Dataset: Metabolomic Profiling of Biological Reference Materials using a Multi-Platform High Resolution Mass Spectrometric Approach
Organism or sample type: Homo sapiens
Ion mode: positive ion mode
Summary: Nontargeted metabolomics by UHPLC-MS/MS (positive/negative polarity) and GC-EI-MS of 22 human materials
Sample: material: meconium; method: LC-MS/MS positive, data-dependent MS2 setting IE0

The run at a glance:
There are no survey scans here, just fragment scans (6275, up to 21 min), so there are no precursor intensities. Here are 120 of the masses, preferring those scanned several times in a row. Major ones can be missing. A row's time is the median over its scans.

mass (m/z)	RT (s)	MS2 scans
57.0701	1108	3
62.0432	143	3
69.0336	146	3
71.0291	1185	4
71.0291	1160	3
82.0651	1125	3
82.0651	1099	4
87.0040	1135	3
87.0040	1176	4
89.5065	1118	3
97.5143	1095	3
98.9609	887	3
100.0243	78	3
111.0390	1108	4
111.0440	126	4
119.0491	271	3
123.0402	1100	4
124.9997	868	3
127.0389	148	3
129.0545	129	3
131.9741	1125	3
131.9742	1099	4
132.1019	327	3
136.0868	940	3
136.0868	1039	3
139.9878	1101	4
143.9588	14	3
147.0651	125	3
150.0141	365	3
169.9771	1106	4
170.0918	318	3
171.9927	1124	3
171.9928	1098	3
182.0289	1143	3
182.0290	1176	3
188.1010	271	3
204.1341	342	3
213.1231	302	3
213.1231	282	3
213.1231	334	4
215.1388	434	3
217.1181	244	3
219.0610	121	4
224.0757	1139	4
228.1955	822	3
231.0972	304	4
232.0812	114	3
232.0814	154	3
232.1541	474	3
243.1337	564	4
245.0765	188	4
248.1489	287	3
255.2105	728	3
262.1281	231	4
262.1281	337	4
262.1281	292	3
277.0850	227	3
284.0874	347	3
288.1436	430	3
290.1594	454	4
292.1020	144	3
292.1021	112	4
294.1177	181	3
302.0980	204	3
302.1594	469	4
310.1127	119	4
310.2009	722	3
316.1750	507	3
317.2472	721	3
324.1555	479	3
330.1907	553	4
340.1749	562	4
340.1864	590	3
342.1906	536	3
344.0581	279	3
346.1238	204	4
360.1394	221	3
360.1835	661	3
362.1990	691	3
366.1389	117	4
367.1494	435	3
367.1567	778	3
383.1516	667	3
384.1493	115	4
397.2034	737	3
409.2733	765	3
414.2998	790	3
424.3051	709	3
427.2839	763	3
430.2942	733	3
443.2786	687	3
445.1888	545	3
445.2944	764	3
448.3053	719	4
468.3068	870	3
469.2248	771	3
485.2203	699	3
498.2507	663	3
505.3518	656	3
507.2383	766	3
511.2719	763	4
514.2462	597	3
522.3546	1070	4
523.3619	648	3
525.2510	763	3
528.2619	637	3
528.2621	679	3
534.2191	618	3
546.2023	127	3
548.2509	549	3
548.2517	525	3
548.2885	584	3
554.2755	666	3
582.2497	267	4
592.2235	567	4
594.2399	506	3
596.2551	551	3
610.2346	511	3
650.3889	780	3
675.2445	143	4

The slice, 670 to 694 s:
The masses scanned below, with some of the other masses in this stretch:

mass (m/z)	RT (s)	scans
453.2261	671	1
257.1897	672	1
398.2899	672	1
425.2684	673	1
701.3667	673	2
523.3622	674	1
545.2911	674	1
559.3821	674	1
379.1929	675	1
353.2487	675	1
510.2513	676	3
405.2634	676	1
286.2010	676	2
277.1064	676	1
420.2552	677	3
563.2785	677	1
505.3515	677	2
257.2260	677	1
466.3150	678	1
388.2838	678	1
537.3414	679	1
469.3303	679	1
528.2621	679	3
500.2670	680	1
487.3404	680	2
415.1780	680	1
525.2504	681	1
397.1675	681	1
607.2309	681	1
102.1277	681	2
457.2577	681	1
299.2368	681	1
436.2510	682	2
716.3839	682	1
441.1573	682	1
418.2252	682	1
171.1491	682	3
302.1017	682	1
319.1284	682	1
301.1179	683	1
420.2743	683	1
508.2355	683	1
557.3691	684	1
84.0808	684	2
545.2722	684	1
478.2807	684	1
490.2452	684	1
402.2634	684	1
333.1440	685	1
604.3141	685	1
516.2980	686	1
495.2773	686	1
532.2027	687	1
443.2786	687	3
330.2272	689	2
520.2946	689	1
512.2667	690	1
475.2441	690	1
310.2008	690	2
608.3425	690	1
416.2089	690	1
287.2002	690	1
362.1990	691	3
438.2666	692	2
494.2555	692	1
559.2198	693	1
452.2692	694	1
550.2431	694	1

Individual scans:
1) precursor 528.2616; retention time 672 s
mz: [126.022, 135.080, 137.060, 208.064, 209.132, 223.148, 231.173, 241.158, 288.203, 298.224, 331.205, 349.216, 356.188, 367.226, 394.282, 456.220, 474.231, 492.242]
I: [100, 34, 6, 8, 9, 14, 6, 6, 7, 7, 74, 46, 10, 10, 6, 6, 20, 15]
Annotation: C26H42NO8S+; most likely C26H41NO8S as [M+H]+. No structure assigned. Confidence 0.85. Class: Steroids and steroid derivatives.
Ranked candidates for C26H41NO8S [M+H]+:
  CC(CCC(=O)NCCS(=O)(=O)O)C1CCC2C3C(=O)CC4CC(O)CC(=O)C4(C)C3CC(O)C12C (in silico), p=0.13
  not listed, p=0.87
Peaks:
  126.022 C2H8NO3S+
  135.080 C9H11O+
  137.060 C8H9O2+
  208.064 C7H14NO4S+
  209.132 C16H17+
  223.148 C17H19+
  231.173 C16H23O+
  241.158 C17H21O+
  331.205 C24H27O+
  349.216 C24H29O2+
  356.188 C18H30NO4S+
  367.226 C24H31O3+
  456.220 C26H34NO4S+
  474.231 C26H36NO5S+ loss of 3 H2O
  492.242 C26H38NO6S+ loss of 2 H2O

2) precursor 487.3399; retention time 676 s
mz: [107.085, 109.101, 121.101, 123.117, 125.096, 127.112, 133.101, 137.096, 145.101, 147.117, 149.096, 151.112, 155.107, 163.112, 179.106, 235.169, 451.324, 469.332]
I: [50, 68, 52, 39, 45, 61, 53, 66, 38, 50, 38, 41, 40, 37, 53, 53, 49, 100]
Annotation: Tentative formulas, best first: C30H47O5+, score 0.85. If C30H47O5+: peaks explained: 469.332 C30H45O4+, 235.169 C15H23O2+, 179.106 C11H15O2+, 163.112 C11H15O+, 155.107 C9H15O2+, 151.112 C10H15O+, 149.096 C10H13O+, 147.117 C11H15+, 145.101 C11H13+, 137.096 C9H13O+, 133.101 C10H13+, 127.112 C8H15O+, 125.096 C8H13O+, 123.117 C9H15+, 121.101 C9H13+, 109.101 C8H13+, 107.085 C8H11+. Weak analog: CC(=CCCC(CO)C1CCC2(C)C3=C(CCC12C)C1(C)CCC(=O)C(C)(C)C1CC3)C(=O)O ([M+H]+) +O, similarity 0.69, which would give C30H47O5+.

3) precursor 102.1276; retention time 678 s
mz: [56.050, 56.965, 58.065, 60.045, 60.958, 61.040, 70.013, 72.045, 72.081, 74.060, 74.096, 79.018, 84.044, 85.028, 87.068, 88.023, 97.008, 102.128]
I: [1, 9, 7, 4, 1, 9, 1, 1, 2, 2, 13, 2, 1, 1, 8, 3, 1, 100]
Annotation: [M+H]+ of C6H15N, probably Triethylamine, CCN(CC)CC.

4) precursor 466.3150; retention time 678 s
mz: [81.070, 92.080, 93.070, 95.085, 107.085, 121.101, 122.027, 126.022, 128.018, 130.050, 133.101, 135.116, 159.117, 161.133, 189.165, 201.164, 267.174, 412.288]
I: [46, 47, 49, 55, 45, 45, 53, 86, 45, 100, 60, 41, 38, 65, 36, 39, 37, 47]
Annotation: Tentative composition C26H44NO6+. Confidence 0.59.
Peaks:
  81.070 C6H9+
  93.070 C7H9+
  95.085 C7H11+
  107.085 C8H11+
  121.101 C9H13+
  130.050 C5H8NO3+
  133.101 C10H13+
  135.116 C10H15+
  159.117 C12H15+
  161.133 C12H17+
  189.165 C14H21+
  201.164 C15H21+

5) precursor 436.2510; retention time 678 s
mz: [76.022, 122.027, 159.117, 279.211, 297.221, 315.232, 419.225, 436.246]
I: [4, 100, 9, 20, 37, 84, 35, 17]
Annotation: The ion is C24H38NO4S+. Confidence 1.00. Class: Steroids and steroid derivatives.
Peaks:
  76.022 C2H6NS+
  122.027 C3H8NO2S+
  159.117 C12H15+
  279.211 C21H27+
  297.221 C21H29O+
  315.232 C21H31O2+
  419.225 C24H35O4S+ loss of NH3

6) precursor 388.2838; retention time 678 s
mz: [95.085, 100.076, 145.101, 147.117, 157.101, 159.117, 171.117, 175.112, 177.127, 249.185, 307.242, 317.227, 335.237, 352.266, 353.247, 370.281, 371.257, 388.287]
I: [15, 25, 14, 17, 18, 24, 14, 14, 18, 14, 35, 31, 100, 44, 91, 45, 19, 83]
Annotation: The ion is C24H38NO3+. Confidence 0.97. Class: Steroids and steroid derivatives.
Ranked candidates:
  CC(CCC(N)=O)C1CCC2C3C(=O)CC4CC(=O)CCC4(C)C3CCC12C as [M+H]+ (in silico), p=0.09
  3-Oxo-5beta-chola-7,9(11)-dien-24-oic Acid, CC(CCC(=O)O)C1CCC2C3=CCC4CC(=O)CCC4(C)C3=CCC21C as [M+NH4]+, p=0.06
  not listed, p=0.85
Peaks:
  95.085 C7H11+
  100.076 C5H10NO+
  145.101 C11H13+
  147.117 C11H15+
  157.101 C12H13+
  159.117 C12H15+
  171.117 C13H15+
  175.112 C12H15O+
  177.127 C12H17O+
  249.185 C16H25O2+
  307.242 C23H31+
  317.227 C24H29+
  335.237 C24H31O+ loss of 2 H2O + NH3
  353.247 C24H33O2+ loss of H2O + NH3
  371.257 C24H35O3+ loss of NH3
  388.287 C24H38NO3+ precursor

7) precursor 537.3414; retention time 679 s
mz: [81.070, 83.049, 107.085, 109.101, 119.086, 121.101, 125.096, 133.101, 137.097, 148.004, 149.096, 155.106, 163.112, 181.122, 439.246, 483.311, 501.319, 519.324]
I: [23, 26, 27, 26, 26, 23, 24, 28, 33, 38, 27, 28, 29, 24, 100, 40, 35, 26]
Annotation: The ion is C30H49O8+. Confidence 0.99.
Peaks:
  81.070 C6H9+
  83.049 C5H7O+
  107.085 C8H11+
  109.101 C8H13+
  119.086 C9H11+
  121.101 C9H13+
  125.096 C8H13O+
  133.101 C10H13+
  137.097 C9H13O+
  149.096 C10H13O+
  155.106 C9H15O2+
  163.112 C11H15O+
  181.122 C11H17O2+
  483.311 C30H43O5+ loss of 3 H2O
  501.319 C30H45O6+ loss of 2 H2O

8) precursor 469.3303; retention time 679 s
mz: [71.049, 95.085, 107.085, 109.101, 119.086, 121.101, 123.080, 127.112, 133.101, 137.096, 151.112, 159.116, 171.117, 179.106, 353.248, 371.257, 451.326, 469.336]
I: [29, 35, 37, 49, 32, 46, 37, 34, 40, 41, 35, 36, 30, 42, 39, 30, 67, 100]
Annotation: Small ions: 171.117 C13H15+, 151.112 C10H15O+, 137.096 C9H13O+, 133.101 C10H13+, 127.112 C8H15O+, 123.080 C8H11O+, 121.101 C9H13+, 119.086 C9H11+, 109.101 C8H13+, 107.085 C8H11+, 95.085 C7H11+, 71.049 C4H7O+.

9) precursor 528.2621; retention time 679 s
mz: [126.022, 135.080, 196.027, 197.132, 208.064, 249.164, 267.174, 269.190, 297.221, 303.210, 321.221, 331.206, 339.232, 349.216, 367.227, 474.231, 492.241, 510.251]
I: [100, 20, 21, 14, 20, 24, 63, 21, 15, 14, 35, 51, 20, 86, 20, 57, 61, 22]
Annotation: C26H42NO8S+; most likely C26H41NO8S as [M+H]+. No structure assigned. Confidence 0.82. Class: Steroids and steroid derivatives.
Peaks:
  126.022 C2H8NO3S+
  135.080 C9H11O+
  196.027 C5H10NO5S+
  197.132 C15H17+
  208.064 C7H14NO4S+
  249.164 C19H21+
  267.174 C19H23O+
  269.190 C19H25O+
  297.221 C21H29O+
  303.210 C23H27+
  321.221 C23H29O+
  331.206 C24H27O+
  339.232 C23H31O2+
  349.216 C24H29O2+
  367.227 C24H31O3+
  474.231 C26H36NO5S+ loss of 3 H2O
  492.241 C26H38NO6S+ loss of 2 H2O
  510.251 C26H40NO7S+ loss of H2O

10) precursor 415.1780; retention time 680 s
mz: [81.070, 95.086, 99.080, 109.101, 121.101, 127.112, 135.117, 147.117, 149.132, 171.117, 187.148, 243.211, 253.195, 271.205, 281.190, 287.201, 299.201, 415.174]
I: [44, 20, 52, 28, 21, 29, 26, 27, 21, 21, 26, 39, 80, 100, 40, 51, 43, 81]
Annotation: C20H31O7S+; most likely C20H30O7S as [M+H]+. No structure assigned. Confidence 0.82.
Peaks:
  81.070 C6H9+
  95.086 C7H11+
  99.080 C6H11O+
  109.101 C8H13+
  121.101 C9H13+
  127.112 C8H15O+
  135.117 C10H15+
  147.117 C11H15+
  149.132 C11H17+
  171.117 C13H15+
  187.148 C14H19+
  243.211 C18H27+
  253.195 C19H25+
  271.205 C19H27O+
  287.201 C19H27O2+
  415.174 C20H31O7S+ precursor

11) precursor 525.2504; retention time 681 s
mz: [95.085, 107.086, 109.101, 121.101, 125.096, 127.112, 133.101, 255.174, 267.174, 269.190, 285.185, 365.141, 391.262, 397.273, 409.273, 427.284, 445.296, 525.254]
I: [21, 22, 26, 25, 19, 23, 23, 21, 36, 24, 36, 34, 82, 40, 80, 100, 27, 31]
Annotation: Small ions: 133.101 C10H13+, 127.112 C8H15O+, 125.096 C8H13O+, 121.101 C9H13+, 109.101 C8H13+, 107.086 C8H11+, 95.085 C7H11+.

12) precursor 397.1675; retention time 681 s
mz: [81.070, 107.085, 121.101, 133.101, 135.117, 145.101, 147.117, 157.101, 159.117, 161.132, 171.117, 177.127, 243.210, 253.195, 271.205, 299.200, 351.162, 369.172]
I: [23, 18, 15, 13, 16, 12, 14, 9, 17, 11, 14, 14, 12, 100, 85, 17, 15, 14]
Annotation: Appears at about the same time as scan 10, and together they fit one molecule, C20H30O7S, as [M+H]+ there and [M+H-H2O]+ here. The ion is then C20H29O6S+.
Peaks:
  81.070 C6H9+
  107.085 C8H11+
  121.101 C9H13+
  133.101 C10H13+
  135.117 C10H15+
  145.101 C11H13+
  147.117 C11H15+
  157.101 C12H13+
  159.117 C12H15+
  161.132 C12H17+
  171.117 C13H15+
  177.127 C12H17O+
  243.210 C18H27+
  253.195 C19H25+
  271.205 C19H27O+
  299.200 C20H27O2+ loss of H2O4S
  351.162 C19H27O4S+ loss of CH2O2
  369.172 C19H29O5S+ loss of CO

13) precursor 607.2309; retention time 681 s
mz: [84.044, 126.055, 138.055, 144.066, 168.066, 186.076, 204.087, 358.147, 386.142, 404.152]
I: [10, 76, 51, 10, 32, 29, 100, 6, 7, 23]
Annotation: C29H39N2O10S+; most likely C29H38N2O10S as [M+H]+. No structure assigned. Confidence 0.74. Class: Organooxygen compounds.
Peaks:
  84.044 C4H6NO+
  126.055 C6H8NO2+
  138.055 C7H8NO2+
  144.066 C6H10NO3+
  168.066 C8H10NO3+
  186.076 C8H12NO4+
  204.087 C8H14NO5+
  358.147 C20H24NO3S+
  386.142 C21H24NO4S+
  404.152 C21H26NO5S+

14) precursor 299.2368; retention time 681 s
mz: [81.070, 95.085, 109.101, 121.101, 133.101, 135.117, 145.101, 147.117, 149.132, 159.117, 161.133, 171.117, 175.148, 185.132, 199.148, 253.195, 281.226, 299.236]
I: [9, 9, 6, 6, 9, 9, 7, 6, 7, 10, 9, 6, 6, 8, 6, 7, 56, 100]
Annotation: The ion is C21H31O+. Confidence 1.00. Class: Steroids and steroid derivatives.
Peaks:
  81.070 C6H9+
  95.085 C7H11+
  109.101 C8H13+
  121.101 C9H13+
  133.101 C10H13+
  135.117 C10H15+
  145.101 C11H13+
  147.117 C11H15+
  149.132 C11H17+
  159.117 C12H15+
  161.133 C12H17+
  171.117 C13H15+
  175.148 C13H19+
  185.132 C14H17+
  199.148 C15H19+
  253.195 C19H25+ loss of C2H6O
  281.226 C21H29+ loss of H2O
  299.236 C21H31O+ precursor

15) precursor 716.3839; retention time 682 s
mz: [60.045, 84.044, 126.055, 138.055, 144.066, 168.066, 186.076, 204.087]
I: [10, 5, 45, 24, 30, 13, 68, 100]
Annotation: Tentative composition C35H58NO14+. Confidence 0.74.
Peaks:
  60.045 C2H6NO+
  84.044 C4H6NO+
  126.055 C6H8NO2+
  138.055 C7H8NO2+
  144.066 C6H10NO3+
  168.066 C8H10NO3+
  186.076 C8H12NO4+
  204.087 C8H14NO5+

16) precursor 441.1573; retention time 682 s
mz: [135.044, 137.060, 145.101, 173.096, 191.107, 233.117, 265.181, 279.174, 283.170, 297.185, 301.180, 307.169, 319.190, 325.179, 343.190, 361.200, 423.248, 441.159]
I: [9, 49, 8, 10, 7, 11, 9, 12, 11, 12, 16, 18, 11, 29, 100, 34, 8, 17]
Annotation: Tentative composition C21H29O8S+. Confidence 0.57. Class: Steroids and steroid derivatives.
Ranked candidates for C21H28O8S [M+H]+:
  Cortisone sulfate, CC12CCC(=O)C=C1CCC1C2C(=O)CC2(C)C1CCC2(O)C(=O)COS(=O)(=O)O, p=0.39
  CC12CCC(=O)C=C1CCC1C2C(O)CC2(C=O)C(C(=O)COS(=O)(=O)O)CCC12, p=0.05
  not listed, p=0.56
Peaks:
  135.044 C8H7O2+
  137.060 C8H9O2+
  145.101 C11H13+
  173.096 C12H13O+
  191.107 C12H15O2+
  233.117 C14H17O3+
  279.174 C20H23O+
  283.170 C19H23O2+
  297.185 C20H25O2+
  301.180 C19H25O3+
  319.190 C19H27O4+
  343.190 C21H27O4+ loss of H2O4S
  361.200 C21H29O5+ loss of SO3
  441.159 C21H29O8S+ precursor

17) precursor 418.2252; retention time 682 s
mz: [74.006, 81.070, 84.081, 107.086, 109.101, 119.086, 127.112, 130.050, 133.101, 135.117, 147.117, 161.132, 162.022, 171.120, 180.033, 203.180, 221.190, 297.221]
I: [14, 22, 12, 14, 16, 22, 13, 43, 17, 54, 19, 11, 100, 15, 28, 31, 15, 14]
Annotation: C20H36NO6S+; most likely C20H35NO6S as [M+H]+. No structure assigned. Confidence 0.86.
Ranked candidates for C20H35NO6S [M+H]+:
  CC(=O)NC(CS(=O)CC=C(C)CCC=C(C)CCC(O)C(C)(C)O)C(=O)O (in silico), p=0.15
  not listed, p=0.85
Peaks:
  74.006 C2H4NS+
  81.070 C6H9+
  84.081 C5H10N+
  107.086 C8H11+
  109.101 C8H13+
  119.086 C9H11+
  127.112 C8H15O+
  130.050 C5H8NO3+
  133.101 C10H13+
  135.117 C10H15+
  147.117 C11H15+
  161.132 C12H17+
  162.022 C5H8NO3S+
  171.120 C10H19S+
  180.033 C5H10NO4S+
  203.180 C15H23+
  221.190 C15H25O+

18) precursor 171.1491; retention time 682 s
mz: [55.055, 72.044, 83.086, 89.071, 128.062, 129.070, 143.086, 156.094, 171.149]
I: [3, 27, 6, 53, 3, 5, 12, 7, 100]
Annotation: C9H19N2O+; most likely C9H18N2O as [M+H]+. No structure assigned. Confidence 0.89.
Ranked candidates for C9H18N2O [M+H]+:
  3-Cyclohexyl-1,1-dimethylurea, CN(C)C(=O)NC1CCCCC1, p=0.27
  not listed, p=0.73
Peaks:
  55.055 C4H7+
  72.044 C3H6NO+ loss of C6H13N
  83.086 C6H11+ loss of C3H8N2O
  89.071 C3H9N2O+ loss of C6H10
  171.149 C9H19N2O+ precursor

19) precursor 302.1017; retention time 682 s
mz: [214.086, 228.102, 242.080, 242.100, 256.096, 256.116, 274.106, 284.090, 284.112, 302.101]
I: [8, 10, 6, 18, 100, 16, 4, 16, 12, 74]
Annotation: C16H16NO5+; most likely C16H15NO5 as [M+H]+. No structure assigned.

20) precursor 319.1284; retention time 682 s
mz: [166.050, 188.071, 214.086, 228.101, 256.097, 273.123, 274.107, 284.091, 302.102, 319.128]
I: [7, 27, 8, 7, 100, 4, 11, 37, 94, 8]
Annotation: Comes out with scan 19, and the two masses fit one molecule, C16H15NO5, as [M+H]+ there and [M+NH4]+ here. That would make the ion C16H19N2O5+.
Peaks:
  166.050 C8H8NO3+
  188.071 C11H10NO2+
  214.086 C13H12NO2+
  228.101 C14H14NO2+ loss of C2H5NO3
  256.097 C15H14NO3+ loss of CH5NO2
  273.123 C15H17N2O3+ loss of CH2O2
  274.107 C15H16NO4+ loss of CH3NO
  284.091 C16H14NO4+ loss of H2O + NH3
  302.102 C16H16NO5+ loss of NH3
  319.128 C16H19N2O5+ precursor

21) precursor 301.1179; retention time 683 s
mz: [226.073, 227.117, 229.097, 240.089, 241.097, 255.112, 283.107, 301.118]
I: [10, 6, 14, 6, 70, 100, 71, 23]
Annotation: The ion is C16H17N2O4+. Confidence 1.00.
Peaks:
  227.117 C14H15N2O+ loss of C2H2O3
  229.097 C13H13N2O2+ loss of C3H4O2
  241.097 C14H13N2O2+ loss of C2H4O2
  255.112 C15H15N2O2+ loss of CH2O2
  283.107 C16H15N2O3+ loss of H2O
  301.118 C16H17N2O4+ precursor

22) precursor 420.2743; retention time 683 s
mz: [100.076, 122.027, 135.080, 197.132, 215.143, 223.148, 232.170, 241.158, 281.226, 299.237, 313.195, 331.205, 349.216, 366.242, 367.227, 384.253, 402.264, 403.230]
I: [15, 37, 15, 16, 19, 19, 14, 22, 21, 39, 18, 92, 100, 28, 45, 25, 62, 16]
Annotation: The ion is C24H38NO5+. Confidence 0.99.
Peaks:
  100.076 C5H10NO+
  135.080 C9H11O+
  197.132 C15H17+
  215.143 C15H19O+
  223.148 C17H19+
  232.170 C15H22NO+
  241.158 C17H21O+
  281.226 C21H29+
  299.237 C21H31O+
  331.205 C24H27O+
  349.216 C24H29O2+
  366.242 C24H32NO2+ loss of 3 H2O
  367.227 C24H31O3+ loss of 2 H2O + NH3
  384.253 C24H34NO3+ loss of 2 H2O
  402.264 C24H36NO4+ loss of H2O

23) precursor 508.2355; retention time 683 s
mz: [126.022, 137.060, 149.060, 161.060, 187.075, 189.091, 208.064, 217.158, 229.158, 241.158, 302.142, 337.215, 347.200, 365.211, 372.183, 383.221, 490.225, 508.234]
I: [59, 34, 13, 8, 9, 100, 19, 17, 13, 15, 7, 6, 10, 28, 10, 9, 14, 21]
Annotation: Tentative composition C26H38NO7S+. Confidence 0.53.
Peaks:
  126.022 C2H8NO3S+
  137.060 C8H9O2+
  149.060 C9H9O2+
  161.060 C10H9O2+
  187.075 C12H11O2+
  189.091 C12H13O2+
  208.064 C7H14NO4S+
  217.158 C15H21O+
  229.158 C16H21O+
  241.158 C17H21O+
  302.142 C14H24NO4S+
  337.215 C23H29O2+
  347.200 C24H27O2+
  365.211 C24H29O3+
  372.183 C18H30NO5S+
  383.221 C24H31O4+
  490.225 C26H36NO6S+ loss of H2O
  508.234 C26H38NO7S+ precursor

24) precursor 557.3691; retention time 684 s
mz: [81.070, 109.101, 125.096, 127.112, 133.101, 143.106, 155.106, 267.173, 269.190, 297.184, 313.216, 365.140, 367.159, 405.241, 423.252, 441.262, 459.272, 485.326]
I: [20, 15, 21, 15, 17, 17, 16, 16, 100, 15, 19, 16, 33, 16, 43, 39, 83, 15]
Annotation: Small ions: 143.106 C8H15O2+, 133.101 C10H13+, 127.112 C8H15O+, 125.096 C8H13O+, 109.101 C8H13+, 81.070 C6H9+. Tentative formulas, best first: C31H49N4O5+, score 0.08.

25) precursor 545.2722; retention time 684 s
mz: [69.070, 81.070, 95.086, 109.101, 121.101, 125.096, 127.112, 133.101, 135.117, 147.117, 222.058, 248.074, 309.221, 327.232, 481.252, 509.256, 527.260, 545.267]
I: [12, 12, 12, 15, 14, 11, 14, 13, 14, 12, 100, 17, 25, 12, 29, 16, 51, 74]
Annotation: Small ions: 147.117 C11H15+, 135.117 C10H15+, 133.101 C10H13+, 127.112 C8H15O+, 125.096 C8H13O+, 121.101 C9H13+, 109.101 C8H13+, 95.086 C7H11+, 81.070 C6H9+, 69.070 C5H9+.

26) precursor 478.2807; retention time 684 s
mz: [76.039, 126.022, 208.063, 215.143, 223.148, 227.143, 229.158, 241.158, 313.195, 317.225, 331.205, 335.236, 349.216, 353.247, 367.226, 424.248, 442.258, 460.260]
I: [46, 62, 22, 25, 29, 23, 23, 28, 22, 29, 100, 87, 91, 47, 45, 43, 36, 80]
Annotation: Mass differences fit 3 H2O to 424.248. Small ions: 76.039 C2H6NO2+. Tentative formulas, best first: C26H40NO7+, score 0.12.

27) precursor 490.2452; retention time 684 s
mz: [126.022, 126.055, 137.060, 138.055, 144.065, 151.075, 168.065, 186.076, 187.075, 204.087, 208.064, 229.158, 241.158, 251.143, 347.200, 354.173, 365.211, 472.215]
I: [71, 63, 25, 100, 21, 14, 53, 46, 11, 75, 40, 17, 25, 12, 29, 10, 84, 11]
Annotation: Small ions: 168.065 C8H10NO3+, 144.065 C6H10NO3+, 138.055 C7H8NO2+, 126.055 C6H8NO2+.

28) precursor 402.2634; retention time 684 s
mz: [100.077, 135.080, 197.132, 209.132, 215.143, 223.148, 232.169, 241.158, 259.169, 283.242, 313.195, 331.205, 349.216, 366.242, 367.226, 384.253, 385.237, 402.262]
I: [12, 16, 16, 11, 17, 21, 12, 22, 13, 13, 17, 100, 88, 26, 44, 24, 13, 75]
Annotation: The ion is C24H36NO4+. Confidence 0.99.
Peaks:
  135.080 C9H11O+
  197.132 C15H17+
  209.132 C16H17+
  215.143 C15H19O+
  223.148 C17H19+
  232.169 C15H22NO+
  241.158 C17H21O+
  259.169 C17H23O2+
  283.242 C21H31+
  313.195 C24H25+
  331.205 C24H27O+
  349.216 C24H29O2+ loss of 2 H2O + NH3
  366.242 C24H32NO2+ loss of 2 H2O
  367.226 C24H31O3+ loss of H2O + NH3
  384.253 C24H34NO3+ loss of H2O
  385.237 C24H33O4+ loss of NH3
  402.262 C24H36NO4+ precursor

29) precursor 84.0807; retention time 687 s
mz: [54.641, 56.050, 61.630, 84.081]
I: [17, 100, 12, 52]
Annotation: C5H10N+; most likely C5H9N as [M+H]+. No structure assigned. A better scan would help confirm this. Confidence 0.82.
Peaks:
  56.050 C3H6N+ loss of C2H4
  84.081 C5H10N+ precursor

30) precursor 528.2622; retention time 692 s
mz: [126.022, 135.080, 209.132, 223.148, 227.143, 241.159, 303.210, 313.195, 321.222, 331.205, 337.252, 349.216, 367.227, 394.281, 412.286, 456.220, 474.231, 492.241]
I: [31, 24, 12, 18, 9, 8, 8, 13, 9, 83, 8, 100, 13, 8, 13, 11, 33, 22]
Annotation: C26H42NO8S+; most likely C26H41NO8S as [M+H]+. No structure assigned. Confidence 0.85. Class: Steroids and steroid derivatives.
Ranked candidates for C26H41NO8S [M+H]+:
  CC(CCC(=O)NCCS(=O)(=O)O)C1CCC2C3C(=O)CC4CC(O)CC(=O)C4(C)C3CC(O)C12C (in silico), p=0.13
  not listed, p=0.87
Peaks:
  126.022 C2H8NO3S+
  135.080 C9H11O+
  209.132 C16H17+
  223.148 C17H19+
  227.143 C16H19O+
  241.159 C17H21O+
  303.210 C23H27+
  313.195 C24H25+
  321.222 C23H29O+
  331.205 C24H27O+
  337.252 C24H33O+
  349.216 C24H29O2+
  367.227 C24H31O3+
  456.220 C26H34NO4S+
  474.231 C26H36NO5S+ loss of 3 H2O
  492.241 C26H38NO6S+ loss of 2 H2O

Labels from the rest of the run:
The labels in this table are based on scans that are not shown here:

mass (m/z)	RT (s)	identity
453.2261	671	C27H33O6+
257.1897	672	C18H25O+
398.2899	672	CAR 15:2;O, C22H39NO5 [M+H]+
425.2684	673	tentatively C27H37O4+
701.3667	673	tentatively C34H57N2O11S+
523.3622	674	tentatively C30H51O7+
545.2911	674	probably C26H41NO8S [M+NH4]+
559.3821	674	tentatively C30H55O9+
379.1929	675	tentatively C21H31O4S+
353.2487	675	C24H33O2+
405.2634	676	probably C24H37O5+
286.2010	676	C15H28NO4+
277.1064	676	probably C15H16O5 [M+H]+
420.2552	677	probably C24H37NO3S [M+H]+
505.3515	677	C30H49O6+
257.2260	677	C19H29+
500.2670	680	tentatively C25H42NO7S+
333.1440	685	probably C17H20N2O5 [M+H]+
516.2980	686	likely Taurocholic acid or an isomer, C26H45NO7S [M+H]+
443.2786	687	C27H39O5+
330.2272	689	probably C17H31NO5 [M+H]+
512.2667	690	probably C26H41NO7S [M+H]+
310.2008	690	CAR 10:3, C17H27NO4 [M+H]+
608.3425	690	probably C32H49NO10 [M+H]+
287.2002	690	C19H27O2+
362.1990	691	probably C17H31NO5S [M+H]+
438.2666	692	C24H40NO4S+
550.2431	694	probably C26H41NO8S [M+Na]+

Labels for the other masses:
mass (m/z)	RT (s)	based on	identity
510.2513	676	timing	probably [M+H-H2O]+ of the molecule that gives 528.2621 (C26H41NO8S)
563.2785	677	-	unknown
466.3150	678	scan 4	tentatively C26H44NO6+
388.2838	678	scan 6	C24H38NO3+
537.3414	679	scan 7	C30H49O8+
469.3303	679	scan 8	unknown
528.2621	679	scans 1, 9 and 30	probably C26H41NO8S [M+H]+
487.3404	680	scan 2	unknown
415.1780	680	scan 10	probably C20H30O7S [M+H]+
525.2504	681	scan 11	unknown
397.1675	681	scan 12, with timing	probably [M+H-H2O]+ of the molecule that gives 415.1780 (C20H30O7S)
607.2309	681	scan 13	probably C29H38N2O10S [M+H]+
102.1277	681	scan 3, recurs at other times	likely Triethylamine, C6H15N [M+H]+, usually a lab contaminant (perhaps background, or a peak's tail)
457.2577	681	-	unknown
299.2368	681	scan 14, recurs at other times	C21H31O+ (perhaps background, or a peak's tail)
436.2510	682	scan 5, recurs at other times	C24H38NO4S+ (perhaps background, or a peak's tail)
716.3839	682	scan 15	tentatively C35H58NO14+
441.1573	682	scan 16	tentatively C21H29O8S+
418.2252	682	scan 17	probably C20H35NO6S [M+H]+
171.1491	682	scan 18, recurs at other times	probably C9H18N2O [M+H]+ (perhaps background, or a peak's tail)
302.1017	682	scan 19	probably C16H15NO5 [M+H]+
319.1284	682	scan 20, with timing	probably [M+NH4]+ of the molecule that gives 302.1017 (C16H15NO5)
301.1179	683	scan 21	C16H17N2O4+
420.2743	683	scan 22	C24H38NO5+
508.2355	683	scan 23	tentatively C26H38NO7S+
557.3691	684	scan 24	unknown
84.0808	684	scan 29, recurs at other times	probably C5H9N [M+H]+ (perhaps background, or a peak's tail)
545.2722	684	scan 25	unknown
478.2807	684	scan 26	unknown
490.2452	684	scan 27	unknown
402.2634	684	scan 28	C24H36NO4+
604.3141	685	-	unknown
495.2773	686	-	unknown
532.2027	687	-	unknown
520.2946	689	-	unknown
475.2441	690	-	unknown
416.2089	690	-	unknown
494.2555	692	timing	probably [M+H-H2O]+ of the molecule that gives 512.2667 (C26H41NO7S)
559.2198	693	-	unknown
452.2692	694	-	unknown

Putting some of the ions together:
- At 679 s, 2 masses probably come from one molecule, C26H41NO8S: 528.2621 [M+H]+ and 510.2513 [M+H-H2O]+.
- At 680 s, 2 masses probably come from one molecule, C20H30O7S: 415.1780 [M+H]+ and 397.1675 [M+H-H2O]+.
- At 682 s, 2 masses probably come from one molecule, C16H15NO5: 302.1017 [M+H]+ and 319.1284 [M+NH4]+.
- At 690 s, 2 masses probably come from one molecule, C26H41NO7S: 512.2667 [M+H]+ and 494.2555 [M+H-H2O]+.